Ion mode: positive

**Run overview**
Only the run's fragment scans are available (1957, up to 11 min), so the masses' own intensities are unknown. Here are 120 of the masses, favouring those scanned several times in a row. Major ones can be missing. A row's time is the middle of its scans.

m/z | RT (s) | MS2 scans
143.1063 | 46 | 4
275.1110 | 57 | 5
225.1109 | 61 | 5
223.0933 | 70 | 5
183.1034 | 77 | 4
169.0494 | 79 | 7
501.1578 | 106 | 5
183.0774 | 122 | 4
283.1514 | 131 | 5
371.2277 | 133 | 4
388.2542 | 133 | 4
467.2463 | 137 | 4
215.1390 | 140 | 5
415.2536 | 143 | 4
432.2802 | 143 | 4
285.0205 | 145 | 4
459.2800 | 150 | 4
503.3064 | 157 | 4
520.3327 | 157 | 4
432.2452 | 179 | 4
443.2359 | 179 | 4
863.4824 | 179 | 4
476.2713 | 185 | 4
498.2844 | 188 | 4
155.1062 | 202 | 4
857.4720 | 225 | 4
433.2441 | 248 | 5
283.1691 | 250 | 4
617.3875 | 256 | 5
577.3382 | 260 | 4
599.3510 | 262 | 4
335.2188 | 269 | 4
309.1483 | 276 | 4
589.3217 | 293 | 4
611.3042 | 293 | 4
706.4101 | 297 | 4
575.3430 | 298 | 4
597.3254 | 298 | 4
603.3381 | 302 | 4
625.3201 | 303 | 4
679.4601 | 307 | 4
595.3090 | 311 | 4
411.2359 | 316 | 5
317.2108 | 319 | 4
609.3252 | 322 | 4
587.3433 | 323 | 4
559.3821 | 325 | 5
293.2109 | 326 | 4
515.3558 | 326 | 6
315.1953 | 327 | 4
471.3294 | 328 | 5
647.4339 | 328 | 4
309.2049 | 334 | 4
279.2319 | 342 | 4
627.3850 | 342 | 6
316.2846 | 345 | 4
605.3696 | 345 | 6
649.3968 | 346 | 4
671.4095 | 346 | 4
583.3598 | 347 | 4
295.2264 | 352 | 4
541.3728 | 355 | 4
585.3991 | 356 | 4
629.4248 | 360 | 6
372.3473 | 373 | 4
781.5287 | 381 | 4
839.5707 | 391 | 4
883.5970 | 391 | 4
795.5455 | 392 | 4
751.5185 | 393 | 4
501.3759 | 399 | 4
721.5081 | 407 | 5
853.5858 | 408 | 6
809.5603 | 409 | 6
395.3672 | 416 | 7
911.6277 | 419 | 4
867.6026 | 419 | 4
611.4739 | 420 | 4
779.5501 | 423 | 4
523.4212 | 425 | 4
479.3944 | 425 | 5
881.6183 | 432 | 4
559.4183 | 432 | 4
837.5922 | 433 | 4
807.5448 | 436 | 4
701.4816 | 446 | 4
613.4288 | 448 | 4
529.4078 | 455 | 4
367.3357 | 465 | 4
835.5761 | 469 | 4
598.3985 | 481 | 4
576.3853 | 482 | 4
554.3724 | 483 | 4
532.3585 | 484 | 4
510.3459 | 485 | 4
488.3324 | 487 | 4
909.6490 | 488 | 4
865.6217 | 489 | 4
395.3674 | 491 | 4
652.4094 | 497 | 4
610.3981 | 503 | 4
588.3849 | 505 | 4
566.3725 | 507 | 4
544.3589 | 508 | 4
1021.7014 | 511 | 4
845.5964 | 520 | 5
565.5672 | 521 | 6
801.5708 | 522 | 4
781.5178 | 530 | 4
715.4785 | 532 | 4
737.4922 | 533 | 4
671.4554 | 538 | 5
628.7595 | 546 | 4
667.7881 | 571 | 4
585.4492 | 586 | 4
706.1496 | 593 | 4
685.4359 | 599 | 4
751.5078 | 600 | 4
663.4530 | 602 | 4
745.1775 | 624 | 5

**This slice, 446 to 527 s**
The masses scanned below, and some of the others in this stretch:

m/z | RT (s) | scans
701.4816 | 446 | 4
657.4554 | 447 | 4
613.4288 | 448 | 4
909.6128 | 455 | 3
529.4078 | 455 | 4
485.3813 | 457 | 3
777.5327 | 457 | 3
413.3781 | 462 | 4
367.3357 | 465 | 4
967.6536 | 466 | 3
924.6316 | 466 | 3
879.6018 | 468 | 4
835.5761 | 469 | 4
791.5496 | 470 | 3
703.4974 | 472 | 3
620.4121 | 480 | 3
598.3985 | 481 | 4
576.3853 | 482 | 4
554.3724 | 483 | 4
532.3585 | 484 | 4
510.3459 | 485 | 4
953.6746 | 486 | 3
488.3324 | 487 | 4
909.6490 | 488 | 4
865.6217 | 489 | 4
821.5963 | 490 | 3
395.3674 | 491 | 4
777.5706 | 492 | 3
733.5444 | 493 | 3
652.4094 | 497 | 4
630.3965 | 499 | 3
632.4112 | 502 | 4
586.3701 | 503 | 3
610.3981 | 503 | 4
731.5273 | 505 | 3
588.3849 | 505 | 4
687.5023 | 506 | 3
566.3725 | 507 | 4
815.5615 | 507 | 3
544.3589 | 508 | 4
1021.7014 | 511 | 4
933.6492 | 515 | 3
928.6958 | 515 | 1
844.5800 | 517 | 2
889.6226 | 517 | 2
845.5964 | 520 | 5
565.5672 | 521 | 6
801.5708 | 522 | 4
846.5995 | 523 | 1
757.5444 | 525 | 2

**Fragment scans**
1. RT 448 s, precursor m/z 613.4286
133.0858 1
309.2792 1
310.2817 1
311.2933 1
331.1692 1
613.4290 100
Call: Ion C32H62NaO9+, likely [M+Na]+ of C32H62O9; structure open.
Chance of each structure for C32H62O9 [M+Na]+: CCCCCCCCC=CCCCCCCCC(=O)OCCOCCOCCOCCOCCOCCOCCO (in silico): 16%; not listed: 84%
Peaks: 613.4290: precursor; 311.2933: C20H39O2+; 309.2792: C20H37O2+

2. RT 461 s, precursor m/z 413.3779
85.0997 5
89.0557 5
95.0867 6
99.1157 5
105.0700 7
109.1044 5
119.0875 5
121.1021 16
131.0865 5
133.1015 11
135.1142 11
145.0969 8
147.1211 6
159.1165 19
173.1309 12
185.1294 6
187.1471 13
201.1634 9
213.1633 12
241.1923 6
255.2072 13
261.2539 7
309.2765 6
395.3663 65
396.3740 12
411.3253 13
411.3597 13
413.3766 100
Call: Composition C29H49O+; not identified further.
Chance of each structure: Ikshusterol, CCC(CCC(C)C1CCC2C3C(O)C=C4CC(O)CCC4(C)C3CCC12C)C(C)C as [M+H-H2O]+: 13%; CC(C)CCCC(C)C1CCC2C3=CC=C4CCC(O)CCC4(C)C(CCC21C)C3 as [M+H]+: 4%; not listed: 83%
Peaks: 413.3766: precursor; 396.3740: C29H48+•; 395.3663: C29H47+ (H2O lost); 213.1633: C16H21+; 201.1634: C15H21+; 187.1471: C14H19+; 159.1165: C12H15+; 133.1015: C10H13+; 105.0700: C8H9+; 99.1157: C7H15+

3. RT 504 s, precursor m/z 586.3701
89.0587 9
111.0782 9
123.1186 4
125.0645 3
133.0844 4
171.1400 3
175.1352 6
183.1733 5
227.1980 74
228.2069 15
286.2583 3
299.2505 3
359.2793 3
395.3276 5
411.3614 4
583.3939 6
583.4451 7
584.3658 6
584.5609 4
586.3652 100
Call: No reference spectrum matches. Ranked ion formulas (unconfirmed): C29H52N3O9+, score 0.14.

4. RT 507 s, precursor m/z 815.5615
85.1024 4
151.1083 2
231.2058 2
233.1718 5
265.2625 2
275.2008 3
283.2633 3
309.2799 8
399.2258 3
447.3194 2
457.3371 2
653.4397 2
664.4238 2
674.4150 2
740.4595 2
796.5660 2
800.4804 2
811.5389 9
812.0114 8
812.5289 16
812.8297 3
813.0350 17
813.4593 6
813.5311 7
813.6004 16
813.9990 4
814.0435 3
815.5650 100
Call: Tentative composition C42H82NNaO10P+. What was isolated is the M+1 isotope of that ion.

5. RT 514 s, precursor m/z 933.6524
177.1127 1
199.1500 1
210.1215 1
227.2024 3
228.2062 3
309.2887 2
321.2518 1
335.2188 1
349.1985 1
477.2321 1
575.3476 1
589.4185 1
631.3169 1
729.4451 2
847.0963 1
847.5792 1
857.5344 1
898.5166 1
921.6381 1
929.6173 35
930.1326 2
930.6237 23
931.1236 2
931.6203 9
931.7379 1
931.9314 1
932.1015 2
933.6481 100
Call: Tentative composition C48H94NaO15+. This ion alone may not settle the call.

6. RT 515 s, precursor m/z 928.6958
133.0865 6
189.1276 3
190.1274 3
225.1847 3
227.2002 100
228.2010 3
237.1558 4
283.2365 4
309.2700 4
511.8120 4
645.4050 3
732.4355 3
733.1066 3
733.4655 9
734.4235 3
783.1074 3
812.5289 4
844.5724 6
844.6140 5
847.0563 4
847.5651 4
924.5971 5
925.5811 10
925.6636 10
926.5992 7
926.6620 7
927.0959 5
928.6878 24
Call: Likely CCCCCCCCCCCC(=O)OCCOCCOCCOCCOCCOCCOCCOCCOCCOCCOCCOCCOC(=O)CCCCCCCCCCC or a close isomer (C48H94O15, [M+NH4]+). This scan alone may not settle the call.
Peaks: 928.6878: precursor; 844.6140: C46H86NO12+; 227.2002: C14H27O2+; 133.0865: C6H13O3+

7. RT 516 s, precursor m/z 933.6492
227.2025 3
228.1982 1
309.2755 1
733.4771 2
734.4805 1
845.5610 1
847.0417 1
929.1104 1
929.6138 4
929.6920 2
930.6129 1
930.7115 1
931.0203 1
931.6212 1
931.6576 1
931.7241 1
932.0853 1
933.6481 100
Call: Elutes with scan 6, and the two masses fit one molecule, C48H94O15, as [M+NH4]+ there and [M+Na]+ here. The ion is then C48H94NaO15+.

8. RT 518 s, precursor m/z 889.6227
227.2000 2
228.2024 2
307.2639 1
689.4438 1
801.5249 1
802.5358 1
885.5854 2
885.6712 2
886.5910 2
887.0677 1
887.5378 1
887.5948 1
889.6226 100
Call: Tentative composition C46H90NaO14+. This scan alone may not settle the call.

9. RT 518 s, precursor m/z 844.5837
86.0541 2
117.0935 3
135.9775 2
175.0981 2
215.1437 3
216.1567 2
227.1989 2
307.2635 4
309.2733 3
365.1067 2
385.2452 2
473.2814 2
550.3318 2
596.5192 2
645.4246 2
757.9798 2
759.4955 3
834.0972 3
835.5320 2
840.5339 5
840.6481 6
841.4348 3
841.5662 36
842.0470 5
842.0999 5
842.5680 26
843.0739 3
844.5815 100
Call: Tentative composition C47H84NNaO8P+. This ion alone may not settle the call.

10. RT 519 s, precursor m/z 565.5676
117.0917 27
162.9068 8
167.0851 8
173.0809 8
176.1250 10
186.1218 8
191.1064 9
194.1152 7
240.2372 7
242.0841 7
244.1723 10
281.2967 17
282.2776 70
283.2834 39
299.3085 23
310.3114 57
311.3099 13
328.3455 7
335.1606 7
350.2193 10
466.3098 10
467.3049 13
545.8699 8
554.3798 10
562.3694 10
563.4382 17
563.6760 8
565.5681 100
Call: Tentative composition C36H73N2O2+.

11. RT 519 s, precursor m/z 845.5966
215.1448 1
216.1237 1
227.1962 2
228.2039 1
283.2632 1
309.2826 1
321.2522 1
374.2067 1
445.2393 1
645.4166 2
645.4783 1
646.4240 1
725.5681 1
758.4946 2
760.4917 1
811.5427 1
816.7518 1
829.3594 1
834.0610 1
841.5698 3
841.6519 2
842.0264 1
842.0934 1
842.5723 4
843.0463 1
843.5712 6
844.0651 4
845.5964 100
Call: Tentative composition C44H86NaO13+. This scan alone may not settle the call.

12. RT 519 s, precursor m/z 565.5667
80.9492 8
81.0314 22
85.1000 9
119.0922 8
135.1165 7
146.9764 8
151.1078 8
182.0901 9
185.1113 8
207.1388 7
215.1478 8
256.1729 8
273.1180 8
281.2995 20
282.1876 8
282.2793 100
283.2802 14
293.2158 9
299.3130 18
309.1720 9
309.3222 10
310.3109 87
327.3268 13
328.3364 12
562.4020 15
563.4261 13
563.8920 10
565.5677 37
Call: Tentative composition C36H73N2O2+.
Chance of each structure for C36H72N2O2 [M+H]+: N-[2-(hexadecanoylamino)ethyl]octadecanamide, CCCCCCCCCCCCCCCCCC(=O)NCCNC(=O)CCCCCCCCCCCCCCC: 14%; N-[4-(hexadecanoylamino)butyl]hexadecanamide, CCCCCCCCCCCCCCCC(=O)NCCCCNC(=O)CCCCCCCCCCCCCCC: 5%; not listed: 81%
Peaks: 565.5677: precursor; 310.3109: C20H40NO+; 282.2793: C18H36NO+; 135.1165: C10H15+; 85.1000: C6H13+

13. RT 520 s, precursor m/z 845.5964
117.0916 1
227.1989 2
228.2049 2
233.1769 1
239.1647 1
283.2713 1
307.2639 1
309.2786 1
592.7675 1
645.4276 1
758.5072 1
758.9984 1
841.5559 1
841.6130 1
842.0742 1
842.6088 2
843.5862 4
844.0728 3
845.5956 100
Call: Tentative composition C44H86NaO13+. This scan alone may not settle the call.

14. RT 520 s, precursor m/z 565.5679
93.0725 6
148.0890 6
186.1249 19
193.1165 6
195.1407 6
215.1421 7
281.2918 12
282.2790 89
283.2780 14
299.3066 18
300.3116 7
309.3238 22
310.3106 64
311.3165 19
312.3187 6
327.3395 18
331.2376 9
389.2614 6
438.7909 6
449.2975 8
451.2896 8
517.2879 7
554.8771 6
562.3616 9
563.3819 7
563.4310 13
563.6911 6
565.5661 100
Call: Tentative composition C36H73N2O2+.
Chance of each structure for C36H72N2O2 [M+H]+: N-[2-(hexadecanoylamino)ethyl]octadecanamide, CCCCCCCCCCCCCCCCCC(=O)NCCNC(=O)CCCCCCCCCCCCCCC: 21%; N-[4-(hexadecanoylamino)butyl]hexadecanamide, CCCCCCCCCCCCCCCC(=O)NCCCCNC(=O)CCCCCCCCCCCCCCC: 6%; not listed: 73%
Peaks: 565.5661: precursor; 310.3106: C20H40NO+; 282.2790: C18H36NO+

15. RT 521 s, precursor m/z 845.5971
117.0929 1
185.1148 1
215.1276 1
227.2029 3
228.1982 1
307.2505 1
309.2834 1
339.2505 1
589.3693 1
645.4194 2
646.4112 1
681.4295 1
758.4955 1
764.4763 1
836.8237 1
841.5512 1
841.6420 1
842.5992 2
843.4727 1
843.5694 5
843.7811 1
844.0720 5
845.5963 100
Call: Tentative composition C44H86NaO13+. This scan alone may not settle the call.

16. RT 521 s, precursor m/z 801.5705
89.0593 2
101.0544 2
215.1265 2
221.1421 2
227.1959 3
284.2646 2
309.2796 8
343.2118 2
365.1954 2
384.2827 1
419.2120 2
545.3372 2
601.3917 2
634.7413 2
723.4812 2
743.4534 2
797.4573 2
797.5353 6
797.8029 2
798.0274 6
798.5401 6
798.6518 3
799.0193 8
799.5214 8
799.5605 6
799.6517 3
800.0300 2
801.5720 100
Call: Tentative composition C42H82NaO12+. This scan alone may not settle the call.

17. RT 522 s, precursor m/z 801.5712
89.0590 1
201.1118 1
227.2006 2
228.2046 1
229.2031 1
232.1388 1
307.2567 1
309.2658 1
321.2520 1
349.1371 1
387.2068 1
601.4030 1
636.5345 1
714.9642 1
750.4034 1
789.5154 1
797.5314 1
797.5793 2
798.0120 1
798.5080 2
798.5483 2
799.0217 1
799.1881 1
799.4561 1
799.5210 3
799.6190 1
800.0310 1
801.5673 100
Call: Tentative composition C42H82NaO12+. This scan alone may not settle the call.

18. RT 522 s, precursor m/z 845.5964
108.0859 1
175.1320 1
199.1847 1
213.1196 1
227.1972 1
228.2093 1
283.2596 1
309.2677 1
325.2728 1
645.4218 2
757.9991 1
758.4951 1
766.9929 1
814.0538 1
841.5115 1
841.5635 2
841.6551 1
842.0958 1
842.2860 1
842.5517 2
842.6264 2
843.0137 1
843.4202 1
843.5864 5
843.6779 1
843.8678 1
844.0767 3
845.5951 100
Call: Tentative composition C44H86NaO13+. This scan alone may not settle the call.

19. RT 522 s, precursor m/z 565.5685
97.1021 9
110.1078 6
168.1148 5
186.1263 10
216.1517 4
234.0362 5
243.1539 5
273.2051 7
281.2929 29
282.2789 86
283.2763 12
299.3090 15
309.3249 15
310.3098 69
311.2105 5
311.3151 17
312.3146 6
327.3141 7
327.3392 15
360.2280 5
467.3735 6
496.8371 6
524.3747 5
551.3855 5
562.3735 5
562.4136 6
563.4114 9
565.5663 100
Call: Tentatively N-[2-(hexadecanoylamino)ethyl]octadecanamide, CCCCCCCCCCCCCCCCCC(=O)NCCNC(=O)CCCCCCCCCCCCCCC or a related isomer (C36H72N2O2, [M+H]+). This scan alone may not settle the call.
Peaks: 565.5663: precursor; 310.3098: C20H40NO+; 309.3249: C20H41N2+; 282.2789: C18H36NO+

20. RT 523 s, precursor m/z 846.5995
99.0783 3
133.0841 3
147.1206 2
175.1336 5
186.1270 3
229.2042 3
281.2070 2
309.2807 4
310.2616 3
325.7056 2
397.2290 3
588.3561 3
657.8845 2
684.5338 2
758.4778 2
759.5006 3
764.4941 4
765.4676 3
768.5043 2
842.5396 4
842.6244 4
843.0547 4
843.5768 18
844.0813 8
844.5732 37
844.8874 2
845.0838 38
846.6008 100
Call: Tentative composition C44H86NaO13+. What was isolated is the M+1 isotope of that ion.

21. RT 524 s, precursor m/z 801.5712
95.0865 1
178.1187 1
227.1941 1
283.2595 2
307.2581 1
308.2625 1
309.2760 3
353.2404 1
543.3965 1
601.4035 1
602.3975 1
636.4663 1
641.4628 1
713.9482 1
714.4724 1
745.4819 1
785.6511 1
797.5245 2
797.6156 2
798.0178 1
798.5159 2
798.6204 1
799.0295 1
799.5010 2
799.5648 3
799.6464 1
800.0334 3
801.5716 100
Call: Tentative composition C42H82NaO12+. This scan alone may not settle the call.

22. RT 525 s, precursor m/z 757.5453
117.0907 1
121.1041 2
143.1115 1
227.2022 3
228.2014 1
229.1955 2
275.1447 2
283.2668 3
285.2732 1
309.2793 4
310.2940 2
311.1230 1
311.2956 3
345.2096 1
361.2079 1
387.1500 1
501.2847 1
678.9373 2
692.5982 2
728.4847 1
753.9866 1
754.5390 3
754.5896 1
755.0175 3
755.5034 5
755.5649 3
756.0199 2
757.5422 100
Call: Tentative composition C40H78NaO11+. This ion alone may not settle the call.

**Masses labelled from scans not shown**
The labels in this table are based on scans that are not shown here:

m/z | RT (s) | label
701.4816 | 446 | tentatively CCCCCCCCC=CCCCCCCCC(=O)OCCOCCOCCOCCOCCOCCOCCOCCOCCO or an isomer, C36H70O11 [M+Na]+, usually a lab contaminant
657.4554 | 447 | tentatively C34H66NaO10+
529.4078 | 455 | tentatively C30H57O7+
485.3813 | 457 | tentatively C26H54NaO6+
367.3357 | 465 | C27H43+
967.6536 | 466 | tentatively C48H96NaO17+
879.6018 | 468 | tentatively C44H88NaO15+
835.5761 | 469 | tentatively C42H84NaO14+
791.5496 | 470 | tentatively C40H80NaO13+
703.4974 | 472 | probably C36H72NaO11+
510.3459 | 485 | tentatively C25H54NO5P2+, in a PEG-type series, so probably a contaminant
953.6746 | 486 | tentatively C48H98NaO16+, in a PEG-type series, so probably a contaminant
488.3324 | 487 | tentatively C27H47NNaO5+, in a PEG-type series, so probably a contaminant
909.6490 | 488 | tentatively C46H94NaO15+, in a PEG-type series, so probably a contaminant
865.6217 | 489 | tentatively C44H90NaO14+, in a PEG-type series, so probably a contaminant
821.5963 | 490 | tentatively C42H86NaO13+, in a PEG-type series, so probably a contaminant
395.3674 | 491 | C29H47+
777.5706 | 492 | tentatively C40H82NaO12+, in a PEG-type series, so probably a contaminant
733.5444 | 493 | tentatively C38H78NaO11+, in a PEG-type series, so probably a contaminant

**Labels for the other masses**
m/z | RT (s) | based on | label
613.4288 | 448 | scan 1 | probably C32H62O9 [M+Na]+
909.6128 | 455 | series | likely a PEG-type polymer or detergent, in a series 44.026 Da apart in neutral mass
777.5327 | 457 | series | likely a PEG-type polymer or detergent, in a series 44.026 Da apart in neutral mass
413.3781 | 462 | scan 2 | C29H49O+
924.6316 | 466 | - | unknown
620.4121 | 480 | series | likely a PEG-type polymer or detergent, in a series 44.026 Da apart in neutral mass
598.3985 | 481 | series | likely a PEG-type polymer or detergent, in a series 44.026 Da apart in neutral mass
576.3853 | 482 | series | likely a PEG-type polymer or detergent, in a series 44.026 Da apart in neutral mass
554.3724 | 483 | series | likely a PEG-type polymer or detergent, in a series 44.026 Da apart in neutral mass
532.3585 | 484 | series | likely a PEG-type polymer or detergent, in a series 44.026 Da apart in neutral mass
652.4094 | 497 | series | likely a PEG-type polymer or detergent, in a series 44.026 Da apart in neutral mass
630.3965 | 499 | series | likely a PEG-type polymer or detergent, in a series 44.026 Da apart in neutral mass
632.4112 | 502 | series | likely a PEG-type polymer or detergent, in a series 44.026 Da apart in neutral mass
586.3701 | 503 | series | likely a PEG-type polymer or detergent, in a series 44.026 Da apart in neutral mass
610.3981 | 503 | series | likely a PEG-type polymer or detergent, in a series 44.026 Da apart in neutral mass
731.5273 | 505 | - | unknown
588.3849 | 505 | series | likely a PEG-type polymer or detergent, in a series 44.026 Da apart in neutral mass
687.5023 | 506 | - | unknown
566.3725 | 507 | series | likely a PEG-type polymer or detergent, in a series 44.026 Da apart in neutral mass
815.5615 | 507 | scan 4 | perhaps an isotope peak of C42H82NNaO10P+
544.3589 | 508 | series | likely a PEG-type polymer or detergent, in a series 44.026 Da apart in neutral mass
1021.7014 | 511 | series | likely a PEG-type polymer or detergent, in a series 44.026 Da apart in neutral mass
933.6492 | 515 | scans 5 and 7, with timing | probably [M+Na]+ of the molecule that gives 928.6958 (C48H94O15), usually a lab contaminant
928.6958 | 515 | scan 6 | likely CCCCCCCCCCCC(=O)OCCOCCOCCOCCOCCOCCOCCOCCOCCOCCOCCOCCOC(=O)CCCCCCCCCCC or an isomer, C48H94O15 [M+NH4]+, usually a lab contaminant
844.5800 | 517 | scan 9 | tentatively C47H84NNaO8P+
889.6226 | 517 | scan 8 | tentatively C46H90NaO14+, in a PEG-type series, so probably a contaminant
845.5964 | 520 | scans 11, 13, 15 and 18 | tentatively C44H86NaO13+, in a PEG-type series, so probably a contaminant
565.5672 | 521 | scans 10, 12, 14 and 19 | tentatively N-[2-(hexadecanoylamino)ethyl]octadecanamide or an isomer, C36H72N2O2 [M+H]+, usually a lab contaminant
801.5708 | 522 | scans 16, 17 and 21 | tentatively C42H82NaO12+, in a PEG-type series, so probably a contaminant
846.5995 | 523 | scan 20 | perhaps an isotope peak of C44H86NaO13+
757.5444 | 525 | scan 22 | tentatively C40H78NaO11+, in a PEG-type series, so probably a contaminant

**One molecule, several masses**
- At 515 s, 2 masses probably come from one molecule, likely CCCCCCCCCCCC(=O)OCCOCCOCCOCCOCCOCCOCCOCCOCCOCCOCCOCCOC(=O)CCCCCCCCCCC or an isomer (C48H94O15), usually a lab contaminant: 928.6958 [M+NH4]+ and 933.6492 [M+Na]+.